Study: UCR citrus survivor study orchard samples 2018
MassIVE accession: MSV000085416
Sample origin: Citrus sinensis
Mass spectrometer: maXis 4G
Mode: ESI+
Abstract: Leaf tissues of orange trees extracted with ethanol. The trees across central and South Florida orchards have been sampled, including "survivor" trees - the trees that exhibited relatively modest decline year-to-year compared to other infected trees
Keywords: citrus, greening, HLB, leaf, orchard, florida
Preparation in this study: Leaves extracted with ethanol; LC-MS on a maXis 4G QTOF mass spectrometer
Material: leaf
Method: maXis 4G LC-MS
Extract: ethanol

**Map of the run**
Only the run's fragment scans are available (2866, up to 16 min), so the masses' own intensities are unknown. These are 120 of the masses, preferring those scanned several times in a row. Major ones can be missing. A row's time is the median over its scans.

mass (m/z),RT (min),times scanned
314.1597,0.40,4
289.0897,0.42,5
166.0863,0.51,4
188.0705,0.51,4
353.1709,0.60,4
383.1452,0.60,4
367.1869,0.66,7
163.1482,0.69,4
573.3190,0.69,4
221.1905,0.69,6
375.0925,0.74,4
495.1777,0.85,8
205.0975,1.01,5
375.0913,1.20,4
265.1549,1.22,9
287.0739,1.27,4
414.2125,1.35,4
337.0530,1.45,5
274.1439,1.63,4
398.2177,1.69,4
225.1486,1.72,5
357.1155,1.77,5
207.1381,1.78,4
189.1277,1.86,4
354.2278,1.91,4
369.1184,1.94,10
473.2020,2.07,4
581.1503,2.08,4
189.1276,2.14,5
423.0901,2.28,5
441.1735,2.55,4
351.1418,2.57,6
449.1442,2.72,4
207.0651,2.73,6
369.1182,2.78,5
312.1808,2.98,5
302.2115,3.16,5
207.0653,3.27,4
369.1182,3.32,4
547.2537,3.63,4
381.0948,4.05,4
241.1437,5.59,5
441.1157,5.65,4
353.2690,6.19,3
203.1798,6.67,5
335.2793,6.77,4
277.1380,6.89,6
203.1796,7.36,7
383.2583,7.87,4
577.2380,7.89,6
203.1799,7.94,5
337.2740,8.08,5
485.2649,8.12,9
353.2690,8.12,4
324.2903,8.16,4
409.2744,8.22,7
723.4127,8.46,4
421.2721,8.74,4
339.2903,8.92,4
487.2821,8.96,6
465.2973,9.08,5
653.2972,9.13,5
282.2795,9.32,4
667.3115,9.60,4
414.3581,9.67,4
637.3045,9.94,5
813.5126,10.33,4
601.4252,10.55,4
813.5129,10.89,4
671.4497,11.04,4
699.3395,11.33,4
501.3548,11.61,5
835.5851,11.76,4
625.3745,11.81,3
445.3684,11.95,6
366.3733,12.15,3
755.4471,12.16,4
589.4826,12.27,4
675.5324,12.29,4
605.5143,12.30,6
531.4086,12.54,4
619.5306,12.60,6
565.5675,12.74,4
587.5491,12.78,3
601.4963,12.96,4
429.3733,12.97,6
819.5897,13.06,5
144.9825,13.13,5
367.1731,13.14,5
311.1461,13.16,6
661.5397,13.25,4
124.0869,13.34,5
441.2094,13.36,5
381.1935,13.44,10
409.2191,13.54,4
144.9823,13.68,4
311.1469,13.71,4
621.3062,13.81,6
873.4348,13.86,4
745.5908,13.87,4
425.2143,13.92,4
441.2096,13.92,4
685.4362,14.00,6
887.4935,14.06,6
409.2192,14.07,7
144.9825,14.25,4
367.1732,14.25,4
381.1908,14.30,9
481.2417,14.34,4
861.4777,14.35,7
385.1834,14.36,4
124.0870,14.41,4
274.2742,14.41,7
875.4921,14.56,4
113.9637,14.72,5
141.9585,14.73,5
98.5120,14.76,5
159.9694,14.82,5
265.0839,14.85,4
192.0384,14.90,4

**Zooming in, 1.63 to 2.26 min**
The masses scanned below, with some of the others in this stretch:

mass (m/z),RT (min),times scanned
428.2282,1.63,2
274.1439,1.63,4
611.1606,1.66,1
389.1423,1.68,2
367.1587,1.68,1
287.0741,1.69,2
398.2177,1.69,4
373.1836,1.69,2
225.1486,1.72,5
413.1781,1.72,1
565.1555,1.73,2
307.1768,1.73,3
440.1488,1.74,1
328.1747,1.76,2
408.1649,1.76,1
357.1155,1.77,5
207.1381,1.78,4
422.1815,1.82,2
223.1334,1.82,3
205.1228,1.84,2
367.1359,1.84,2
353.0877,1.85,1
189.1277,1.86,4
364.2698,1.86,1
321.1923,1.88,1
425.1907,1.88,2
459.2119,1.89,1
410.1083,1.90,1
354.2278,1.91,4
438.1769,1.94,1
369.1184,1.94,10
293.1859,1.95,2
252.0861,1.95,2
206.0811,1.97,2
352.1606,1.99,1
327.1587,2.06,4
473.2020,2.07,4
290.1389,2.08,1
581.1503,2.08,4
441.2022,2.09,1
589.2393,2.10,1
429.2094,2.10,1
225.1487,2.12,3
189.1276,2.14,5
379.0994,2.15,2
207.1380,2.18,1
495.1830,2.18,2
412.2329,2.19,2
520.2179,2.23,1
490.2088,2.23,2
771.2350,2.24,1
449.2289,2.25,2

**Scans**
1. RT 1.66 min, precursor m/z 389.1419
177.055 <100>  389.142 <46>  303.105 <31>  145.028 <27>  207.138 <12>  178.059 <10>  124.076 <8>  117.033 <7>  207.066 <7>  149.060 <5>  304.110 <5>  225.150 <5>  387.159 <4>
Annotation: Tentative composition C15H26NaO10+.
Fragment ions: 117.033 C8H5O+; 145.028 C9H5O2+; 149.060 C9H9O2+; 177.055 C10H9O3+; 207.066 C11H11O4+; 207.138 C13H19O2+; 303.105 C11H20NaO8+ loss of C4H6O2; 389.142 C15H26NaO10+ (precursor)

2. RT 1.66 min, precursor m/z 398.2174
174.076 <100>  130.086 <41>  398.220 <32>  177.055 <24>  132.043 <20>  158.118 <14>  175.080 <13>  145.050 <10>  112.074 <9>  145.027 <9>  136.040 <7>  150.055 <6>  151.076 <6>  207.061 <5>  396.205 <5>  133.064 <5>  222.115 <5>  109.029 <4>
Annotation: Tentative composition C20H32NO7+. This scan alone may not settle the call.
Fragment ions: 109.029 C6H5O2+; 130.086 C6H12NO2+; 133.064 C9H9O+; 136.040 C7H6NO2+; 145.050 C6H9O4+; 150.055 C8H8NO2+; 151.076 C9H11O2+; 158.118 C8H16NO2+; 174.076 C7H12NO4+; 177.055 C10H9O3+; 398.220 C20H32NO7+ (precursor)

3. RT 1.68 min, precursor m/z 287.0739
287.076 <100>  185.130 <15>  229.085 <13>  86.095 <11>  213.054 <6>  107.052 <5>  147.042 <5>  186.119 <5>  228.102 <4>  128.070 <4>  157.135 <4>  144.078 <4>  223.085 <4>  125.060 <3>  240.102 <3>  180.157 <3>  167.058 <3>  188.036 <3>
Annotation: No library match. No confident formula. By mass alone: 125.060 C7H9O2+.

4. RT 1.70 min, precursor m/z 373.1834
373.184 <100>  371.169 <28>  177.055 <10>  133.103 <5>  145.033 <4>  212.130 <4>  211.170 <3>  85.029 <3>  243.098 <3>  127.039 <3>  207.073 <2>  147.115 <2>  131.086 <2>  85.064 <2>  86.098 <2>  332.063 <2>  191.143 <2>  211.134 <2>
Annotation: Tentative composition C16H30NaO8+. Another ion of the same compound would help confirm this.

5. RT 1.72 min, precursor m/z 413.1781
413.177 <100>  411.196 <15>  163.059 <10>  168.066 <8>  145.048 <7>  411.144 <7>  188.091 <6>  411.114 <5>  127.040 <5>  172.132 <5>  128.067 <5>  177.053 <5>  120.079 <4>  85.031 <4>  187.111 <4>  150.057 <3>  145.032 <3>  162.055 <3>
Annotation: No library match. No confident formula. By mass alone: 168.066 C8H10NO3+, 127.040 C6H7O3+.

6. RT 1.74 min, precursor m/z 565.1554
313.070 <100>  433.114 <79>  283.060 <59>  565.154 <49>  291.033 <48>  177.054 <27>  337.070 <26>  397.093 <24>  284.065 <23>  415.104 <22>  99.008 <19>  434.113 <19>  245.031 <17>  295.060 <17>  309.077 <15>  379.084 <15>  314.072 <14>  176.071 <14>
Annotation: C26H29O14+; most likely C26H28O14 as [M+H]+. No structure assigned.
Possible structures for C26H28O14 [M+H]+ (probability): 0.10 Isovitexin 2''-O-arabinoside, O=c1cc(-c2ccc(O)cc2)oc2cc(O)c(C3OC(CO)C(O)C(O)C3OC3OCC(O)C(O)C3O)c(O)c12; 0.06 O=c1cc(-c2ccc(O)cc2)oc2c(C3OC(CO)C(O)C(O)C3OC3OCC(O)C(O)C3O)c(O)cc(O)c12; 0.04 O=c1cc(-c2ccc(O)cc2)oc2c(C3OC(CO)C(O)C(O)C3OC3OC(CO)C(O)C3O)c(O)cc(O)c12; 0.80 none of these
Fragment ions: 99.008 C4H3O3+; 177.054 C10H9O3+; 283.060 C16H11O5+; 291.033 C10H11O10+; 295.060 C17H11O5+; 313.070 C17H13O6+; 337.070 C19H13O6+; 433.114 C21H21O10+; 565.154 C26H29O14+ (precursor)

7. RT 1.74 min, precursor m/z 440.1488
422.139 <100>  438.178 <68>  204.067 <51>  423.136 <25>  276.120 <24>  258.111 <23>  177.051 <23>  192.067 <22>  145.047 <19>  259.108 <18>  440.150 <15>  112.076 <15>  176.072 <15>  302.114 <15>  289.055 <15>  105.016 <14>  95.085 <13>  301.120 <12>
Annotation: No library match. No confident formula. By mass alone: 112.076 C6H10NO+, 95.085 C7H11+.

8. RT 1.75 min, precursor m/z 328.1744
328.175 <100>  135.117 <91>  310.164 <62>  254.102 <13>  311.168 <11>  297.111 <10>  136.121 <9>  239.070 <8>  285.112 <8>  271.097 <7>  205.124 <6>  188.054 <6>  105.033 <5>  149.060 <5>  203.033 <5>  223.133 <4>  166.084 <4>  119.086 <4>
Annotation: Tentative composition C16H26NO6+. This scan alone may not settle the call.
Fragment ions: 105.033 C7H5O+; 119.086 C9H11+; 135.117 C10H15+; 149.060 C9H9O2+; 188.054 C7H10NO5+; 223.133 C13H19O3+; 254.102 C12H16NO5+ loss of C4H10O; 310.164 C16H24NO5+ loss of H2O; 328.175 C16H26NO6+ (precursor)

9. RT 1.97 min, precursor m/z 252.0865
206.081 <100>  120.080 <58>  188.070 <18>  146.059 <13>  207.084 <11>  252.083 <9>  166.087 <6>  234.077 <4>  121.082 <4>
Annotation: [M+H]+ of C12H13NO5, probably n-carboxyacetyl-d-phenylalanine, O=C(O)CC(=O)NC(Cc1ccccc1)C(=O)O.
Possible structures for C12H13NO5 [M+H]+ (probability): 0.73 n-carboxyacetyl-d-phenylalanine, O=C(O)CC(=O)NC(Cc1ccccc1)C(=O)O; 0.27 none of these
Fragment ions: 120.080 C8H10N+ phenylalanine immonium; 146.059 C9H8NO+; 166.087 C9H12NO2+ loss of C3H2O3; 188.070 C11H10NO2+ loss of CH2O2 + H2O; 206.081 C11H12NO3+ loss of CH2O2

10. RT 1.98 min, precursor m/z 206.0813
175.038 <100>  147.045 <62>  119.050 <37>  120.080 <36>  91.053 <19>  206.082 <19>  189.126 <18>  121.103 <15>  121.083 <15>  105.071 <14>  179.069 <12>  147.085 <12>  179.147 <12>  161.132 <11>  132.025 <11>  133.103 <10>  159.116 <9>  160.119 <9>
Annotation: Tentative composition C11H12NO3+. Possibly formed in the source.

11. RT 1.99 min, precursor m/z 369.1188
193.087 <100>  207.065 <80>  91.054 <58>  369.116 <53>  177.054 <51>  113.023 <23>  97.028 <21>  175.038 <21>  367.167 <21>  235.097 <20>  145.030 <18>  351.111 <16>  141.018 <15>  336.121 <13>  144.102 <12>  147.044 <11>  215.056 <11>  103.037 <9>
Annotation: Ion formula C17H21O9+; adduct and structure open. Class: Organooxygen compounds.
Fragment ions: 91.054 C7H7+; 97.028 C5H5O2+; 113.023 C5H5O3+; 141.018 C6H5O4+; 147.044 C9H7O2+; 177.054 C10H9O3+; 207.065 C11H11O4+; 215.056 C9H11O6+; 235.097 C13H15O4+; 369.116 C17H21O9+ (precursor)

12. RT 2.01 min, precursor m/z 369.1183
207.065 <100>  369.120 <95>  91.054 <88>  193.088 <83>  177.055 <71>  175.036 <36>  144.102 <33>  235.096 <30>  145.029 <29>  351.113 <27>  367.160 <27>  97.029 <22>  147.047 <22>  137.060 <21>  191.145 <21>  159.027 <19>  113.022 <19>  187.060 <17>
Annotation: C17H21O9+; most likely C17H20O9 as [M+H]+. No structure assigned. This scan alone may not settle the call.
Fragment ions: 91.054 C7H7+; 97.029 C5H5O2+; 113.022 C5H5O3+; 137.060 C8H9O2+; 145.029 C9H5O2+; 177.055 C10H9O3+; 187.060 C8H11O5+; 207.065 C11H11O4+; 235.096 C13H15O4+; 369.120 C17H21O9+ (precursor)

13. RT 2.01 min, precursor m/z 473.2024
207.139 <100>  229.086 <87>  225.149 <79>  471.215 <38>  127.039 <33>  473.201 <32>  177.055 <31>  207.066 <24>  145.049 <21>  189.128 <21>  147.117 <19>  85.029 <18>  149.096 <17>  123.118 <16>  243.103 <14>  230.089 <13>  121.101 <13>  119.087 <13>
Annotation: C22H33O11+; most likely C22H32O11 as [M+H]+. No structure assigned. This scan alone may not settle the call.
Fragment ions: 85.029 C4H5O2+; 121.101 C9H13+; 127.039 C6H7O3+; 145.049 C6H9O4+; 147.117 C11H15+; 149.096 C10H13O+; 177.055 C10H9O3+; 207.066 C11H11O4+; 225.149 C13H21O3+; 229.086 C14H13O3+; 473.201 C22H33O11+ (precursor)

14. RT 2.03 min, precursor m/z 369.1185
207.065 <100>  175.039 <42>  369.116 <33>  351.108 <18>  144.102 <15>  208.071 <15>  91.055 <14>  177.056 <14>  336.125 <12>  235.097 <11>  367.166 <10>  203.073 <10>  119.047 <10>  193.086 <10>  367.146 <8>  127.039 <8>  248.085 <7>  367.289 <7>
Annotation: C17H21O9+; most likely C17H20O9 as [M+H]+. No structure assigned.
Fragment ions: 91.055 C7H7+; 127.039 C6H7O3+; 175.039 C10H7O3+; 193.086 C11H13O3+; 207.065 C11H11O4+; 235.097 C13H15O4+; 351.108 C17H19O8+ loss of H2O; 369.116 C17H21O9+ (precursor)

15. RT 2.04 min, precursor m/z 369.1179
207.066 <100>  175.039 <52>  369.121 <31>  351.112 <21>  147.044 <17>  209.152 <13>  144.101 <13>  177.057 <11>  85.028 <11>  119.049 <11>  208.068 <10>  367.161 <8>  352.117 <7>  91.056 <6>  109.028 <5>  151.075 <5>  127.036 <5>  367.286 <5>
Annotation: C17H21O9+; most likely C17H20O9 as [M+H]+. No structure assigned. This scan alone may not settle the call.
Fragment ions: 85.028 C4H5O2+; 109.028 C6H5O2+; 119.049 C8H7O+; 147.044 C9H7O2+; 151.075 C9H11O2+; 175.039 C10H7O3+; 207.066 C11H11O4+; 369.121 C17H21O9+ (precursor)

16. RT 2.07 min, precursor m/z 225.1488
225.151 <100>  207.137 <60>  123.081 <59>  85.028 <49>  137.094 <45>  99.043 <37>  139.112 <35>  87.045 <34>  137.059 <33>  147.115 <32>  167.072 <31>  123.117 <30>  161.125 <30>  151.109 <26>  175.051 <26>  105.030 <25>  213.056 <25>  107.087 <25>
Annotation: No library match. Tentative formulas, best first: C13H21O3+ 0.82. If C13H21O3+: fragment formulas: 207.137 C13H19O2+, 139.112 C9H15O+, 137.059 C8H9O2+, 123.117 C9H15+, 123.081 C8H11O+, 99.043 C5H7O2+, 87.045 C4H7O2+, 85.028 C4H5O2+. Precursor loses H2O to 207.137.

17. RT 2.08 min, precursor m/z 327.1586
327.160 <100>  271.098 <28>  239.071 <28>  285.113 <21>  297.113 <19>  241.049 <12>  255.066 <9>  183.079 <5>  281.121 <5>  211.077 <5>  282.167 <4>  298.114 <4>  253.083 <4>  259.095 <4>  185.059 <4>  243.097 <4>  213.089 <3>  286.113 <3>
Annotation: C20H23O4+; most likely C20H22O4 as [M+H]+. No structure assigned. This scan alone may not settle the call.
Possible structures for C20H22O4 [M+H]+ (probability): 0.30 Dentatin, C=CC(C)(C)c1c2c(c(OC)c3ccc(=O)oc13)C=CC(C)(C)O2; 0.08 C=CC(C)(C)c1c(OC)c2c(c3ccc(=O)oc13)OC(C)(C)C=C2; 0.06 CC=CCc1c(C=Cc2ccc(O)c(OC)c2)cc(O)cc1OC; 0.56 none of these
Fragment ions: 183.079 C13H11O+; 185.059 C12H9O2+; 239.071 C15H11O3+ loss of C5H12O; 241.049 C14H9O4+ loss of C6H14; 259.095 C15H15O4+ loss of C5H8; 285.113 C17H17O4+ loss of C3H6; 297.113 C18H17O4+ loss of C2H6; 327.160 C20H23O4+ (precursor)

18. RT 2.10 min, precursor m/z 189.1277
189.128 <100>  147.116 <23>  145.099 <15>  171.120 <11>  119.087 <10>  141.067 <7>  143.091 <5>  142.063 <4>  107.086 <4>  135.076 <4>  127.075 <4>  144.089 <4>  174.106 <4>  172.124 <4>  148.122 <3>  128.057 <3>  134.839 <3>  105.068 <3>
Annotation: Tentative composition C13H17O+.

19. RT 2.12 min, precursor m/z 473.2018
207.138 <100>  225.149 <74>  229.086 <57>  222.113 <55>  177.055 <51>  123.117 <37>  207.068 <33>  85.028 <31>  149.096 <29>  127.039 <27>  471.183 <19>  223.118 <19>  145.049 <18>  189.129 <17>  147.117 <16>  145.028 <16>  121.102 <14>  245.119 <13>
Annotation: C22H33O11+; most likely C22H32O11 as [M+H]+. No structure assigned.
Fragment ions: 85.028 C4H5O2+; 121.102 C9H13+; 123.117 C9H15+; 127.039 C6H7O3+; 145.028 C9H5O2+; 145.049 C6H9O4+; 147.117 C11H15+; 149.096 C10H13O+; 207.138 C13H19O2+; 225.149 C13H21O3+; 229.086 C14H13O3+

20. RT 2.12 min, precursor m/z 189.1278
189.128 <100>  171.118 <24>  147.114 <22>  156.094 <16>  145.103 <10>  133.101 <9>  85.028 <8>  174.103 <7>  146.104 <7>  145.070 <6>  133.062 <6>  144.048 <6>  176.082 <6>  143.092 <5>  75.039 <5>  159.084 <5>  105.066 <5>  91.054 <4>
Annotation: Tentative composition C13H17O+.

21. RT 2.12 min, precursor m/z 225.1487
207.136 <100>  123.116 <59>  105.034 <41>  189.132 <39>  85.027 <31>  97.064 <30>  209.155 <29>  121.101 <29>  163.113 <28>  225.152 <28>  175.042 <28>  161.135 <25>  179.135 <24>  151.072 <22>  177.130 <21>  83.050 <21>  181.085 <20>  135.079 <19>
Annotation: Ion formula C13H21O3+; adduct and structure open.

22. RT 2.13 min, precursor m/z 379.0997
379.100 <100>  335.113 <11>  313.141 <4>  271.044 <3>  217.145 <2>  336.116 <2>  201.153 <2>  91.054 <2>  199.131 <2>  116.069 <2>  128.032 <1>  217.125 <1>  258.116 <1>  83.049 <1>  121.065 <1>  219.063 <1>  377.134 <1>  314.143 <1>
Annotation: Tentative composition C16H20NaO9+.

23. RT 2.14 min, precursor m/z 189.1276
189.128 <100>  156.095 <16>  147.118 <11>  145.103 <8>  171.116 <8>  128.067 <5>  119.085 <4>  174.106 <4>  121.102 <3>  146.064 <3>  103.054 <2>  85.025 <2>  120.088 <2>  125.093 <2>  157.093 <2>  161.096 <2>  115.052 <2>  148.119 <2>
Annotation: Tentative composition C13H17O+.

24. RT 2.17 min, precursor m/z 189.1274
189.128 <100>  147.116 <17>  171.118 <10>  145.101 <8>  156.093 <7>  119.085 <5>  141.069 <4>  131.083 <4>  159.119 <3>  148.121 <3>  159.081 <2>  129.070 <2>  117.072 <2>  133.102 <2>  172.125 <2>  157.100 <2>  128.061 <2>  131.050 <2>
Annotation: C13H17O+; most likely C13H16O as [M+H]+. No structure assigned.
Fragment ions: 119.085 C9H11+ loss of C4H6O; 129.070 C10H9+ loss of C3H8O; 131.050 C9H7O+ loss of C4H10; 133.102 C10H13+ loss of C3H4O; 145.101 C11H13+ loss of C2H4O; 147.116 C11H15+ loss of C2H2O; 156.093 C12H12+•; 159.081 C11H11O+ loss of C2H6; 189.128 C13H17O+ (precursor)

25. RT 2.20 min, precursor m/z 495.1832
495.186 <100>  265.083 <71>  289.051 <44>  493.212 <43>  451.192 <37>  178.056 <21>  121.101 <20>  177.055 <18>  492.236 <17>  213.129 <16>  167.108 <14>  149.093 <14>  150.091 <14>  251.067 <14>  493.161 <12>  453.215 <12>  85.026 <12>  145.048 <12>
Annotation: Ion formula C22H32NaO11+; adduct and structure open. This scan alone may not settle the call.

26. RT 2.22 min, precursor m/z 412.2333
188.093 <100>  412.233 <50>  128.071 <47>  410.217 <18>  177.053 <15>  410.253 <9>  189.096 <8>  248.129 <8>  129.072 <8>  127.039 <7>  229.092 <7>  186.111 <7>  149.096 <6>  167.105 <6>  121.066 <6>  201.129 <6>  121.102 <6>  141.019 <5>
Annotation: Tentative composition C21H34NO7+. This scan alone may not settle the call.

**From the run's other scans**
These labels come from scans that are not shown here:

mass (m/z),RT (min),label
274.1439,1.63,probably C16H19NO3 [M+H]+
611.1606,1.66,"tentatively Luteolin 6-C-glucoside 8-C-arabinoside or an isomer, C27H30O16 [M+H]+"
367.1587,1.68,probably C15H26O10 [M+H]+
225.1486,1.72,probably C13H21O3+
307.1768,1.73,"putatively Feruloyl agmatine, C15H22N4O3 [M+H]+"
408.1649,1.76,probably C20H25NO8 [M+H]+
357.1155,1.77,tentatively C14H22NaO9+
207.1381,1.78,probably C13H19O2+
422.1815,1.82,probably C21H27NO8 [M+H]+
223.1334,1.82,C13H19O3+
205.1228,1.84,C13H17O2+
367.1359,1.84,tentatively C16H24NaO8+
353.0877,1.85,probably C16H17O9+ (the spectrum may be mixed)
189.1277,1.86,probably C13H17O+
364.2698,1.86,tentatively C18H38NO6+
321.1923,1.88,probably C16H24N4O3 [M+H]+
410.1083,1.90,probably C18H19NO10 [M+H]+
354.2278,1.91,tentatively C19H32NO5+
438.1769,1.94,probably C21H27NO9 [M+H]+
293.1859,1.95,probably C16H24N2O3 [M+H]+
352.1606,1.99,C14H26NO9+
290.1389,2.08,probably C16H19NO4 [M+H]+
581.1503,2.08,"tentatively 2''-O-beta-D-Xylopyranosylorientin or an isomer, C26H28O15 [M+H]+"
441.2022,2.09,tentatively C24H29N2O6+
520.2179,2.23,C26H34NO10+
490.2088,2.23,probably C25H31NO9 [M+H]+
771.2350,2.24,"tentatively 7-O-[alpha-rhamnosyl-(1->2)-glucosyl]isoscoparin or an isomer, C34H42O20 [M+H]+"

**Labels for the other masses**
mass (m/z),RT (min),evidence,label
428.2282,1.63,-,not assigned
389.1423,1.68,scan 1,tentatively C15H26NaO10+
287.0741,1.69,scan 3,not assigned
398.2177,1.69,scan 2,tentatively C20H32NO7+
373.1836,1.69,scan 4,tentatively C16H30NaO8+
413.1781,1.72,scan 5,not assigned
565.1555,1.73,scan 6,probably C26H28O14 [M+H]+
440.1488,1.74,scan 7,not assigned
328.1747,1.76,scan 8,tentatively C16H26NO6+
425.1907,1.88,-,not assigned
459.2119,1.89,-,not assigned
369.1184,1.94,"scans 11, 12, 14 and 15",probably C17H20O9 [M+H]+
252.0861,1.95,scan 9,"likely n-carboxyacetyl-d-phenylalanine, C12H13NO5 [M+H]+"
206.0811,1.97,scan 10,tentatively C11H12NO3+
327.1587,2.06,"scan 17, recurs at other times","probably C20H22O4 [M+H]+ (perhaps background, or a peak's tail)"
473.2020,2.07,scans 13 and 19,probably C22H32O11 [M+H]+
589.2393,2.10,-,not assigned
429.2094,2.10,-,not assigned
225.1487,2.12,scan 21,probably C13H21O3+
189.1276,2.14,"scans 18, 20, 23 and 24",probably C13H16O [M+H]+
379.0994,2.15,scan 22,tentatively C16H20NaO9+
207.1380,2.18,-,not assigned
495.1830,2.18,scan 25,probably C22H32NaO11+
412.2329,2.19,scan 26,tentatively C21H34NO7+
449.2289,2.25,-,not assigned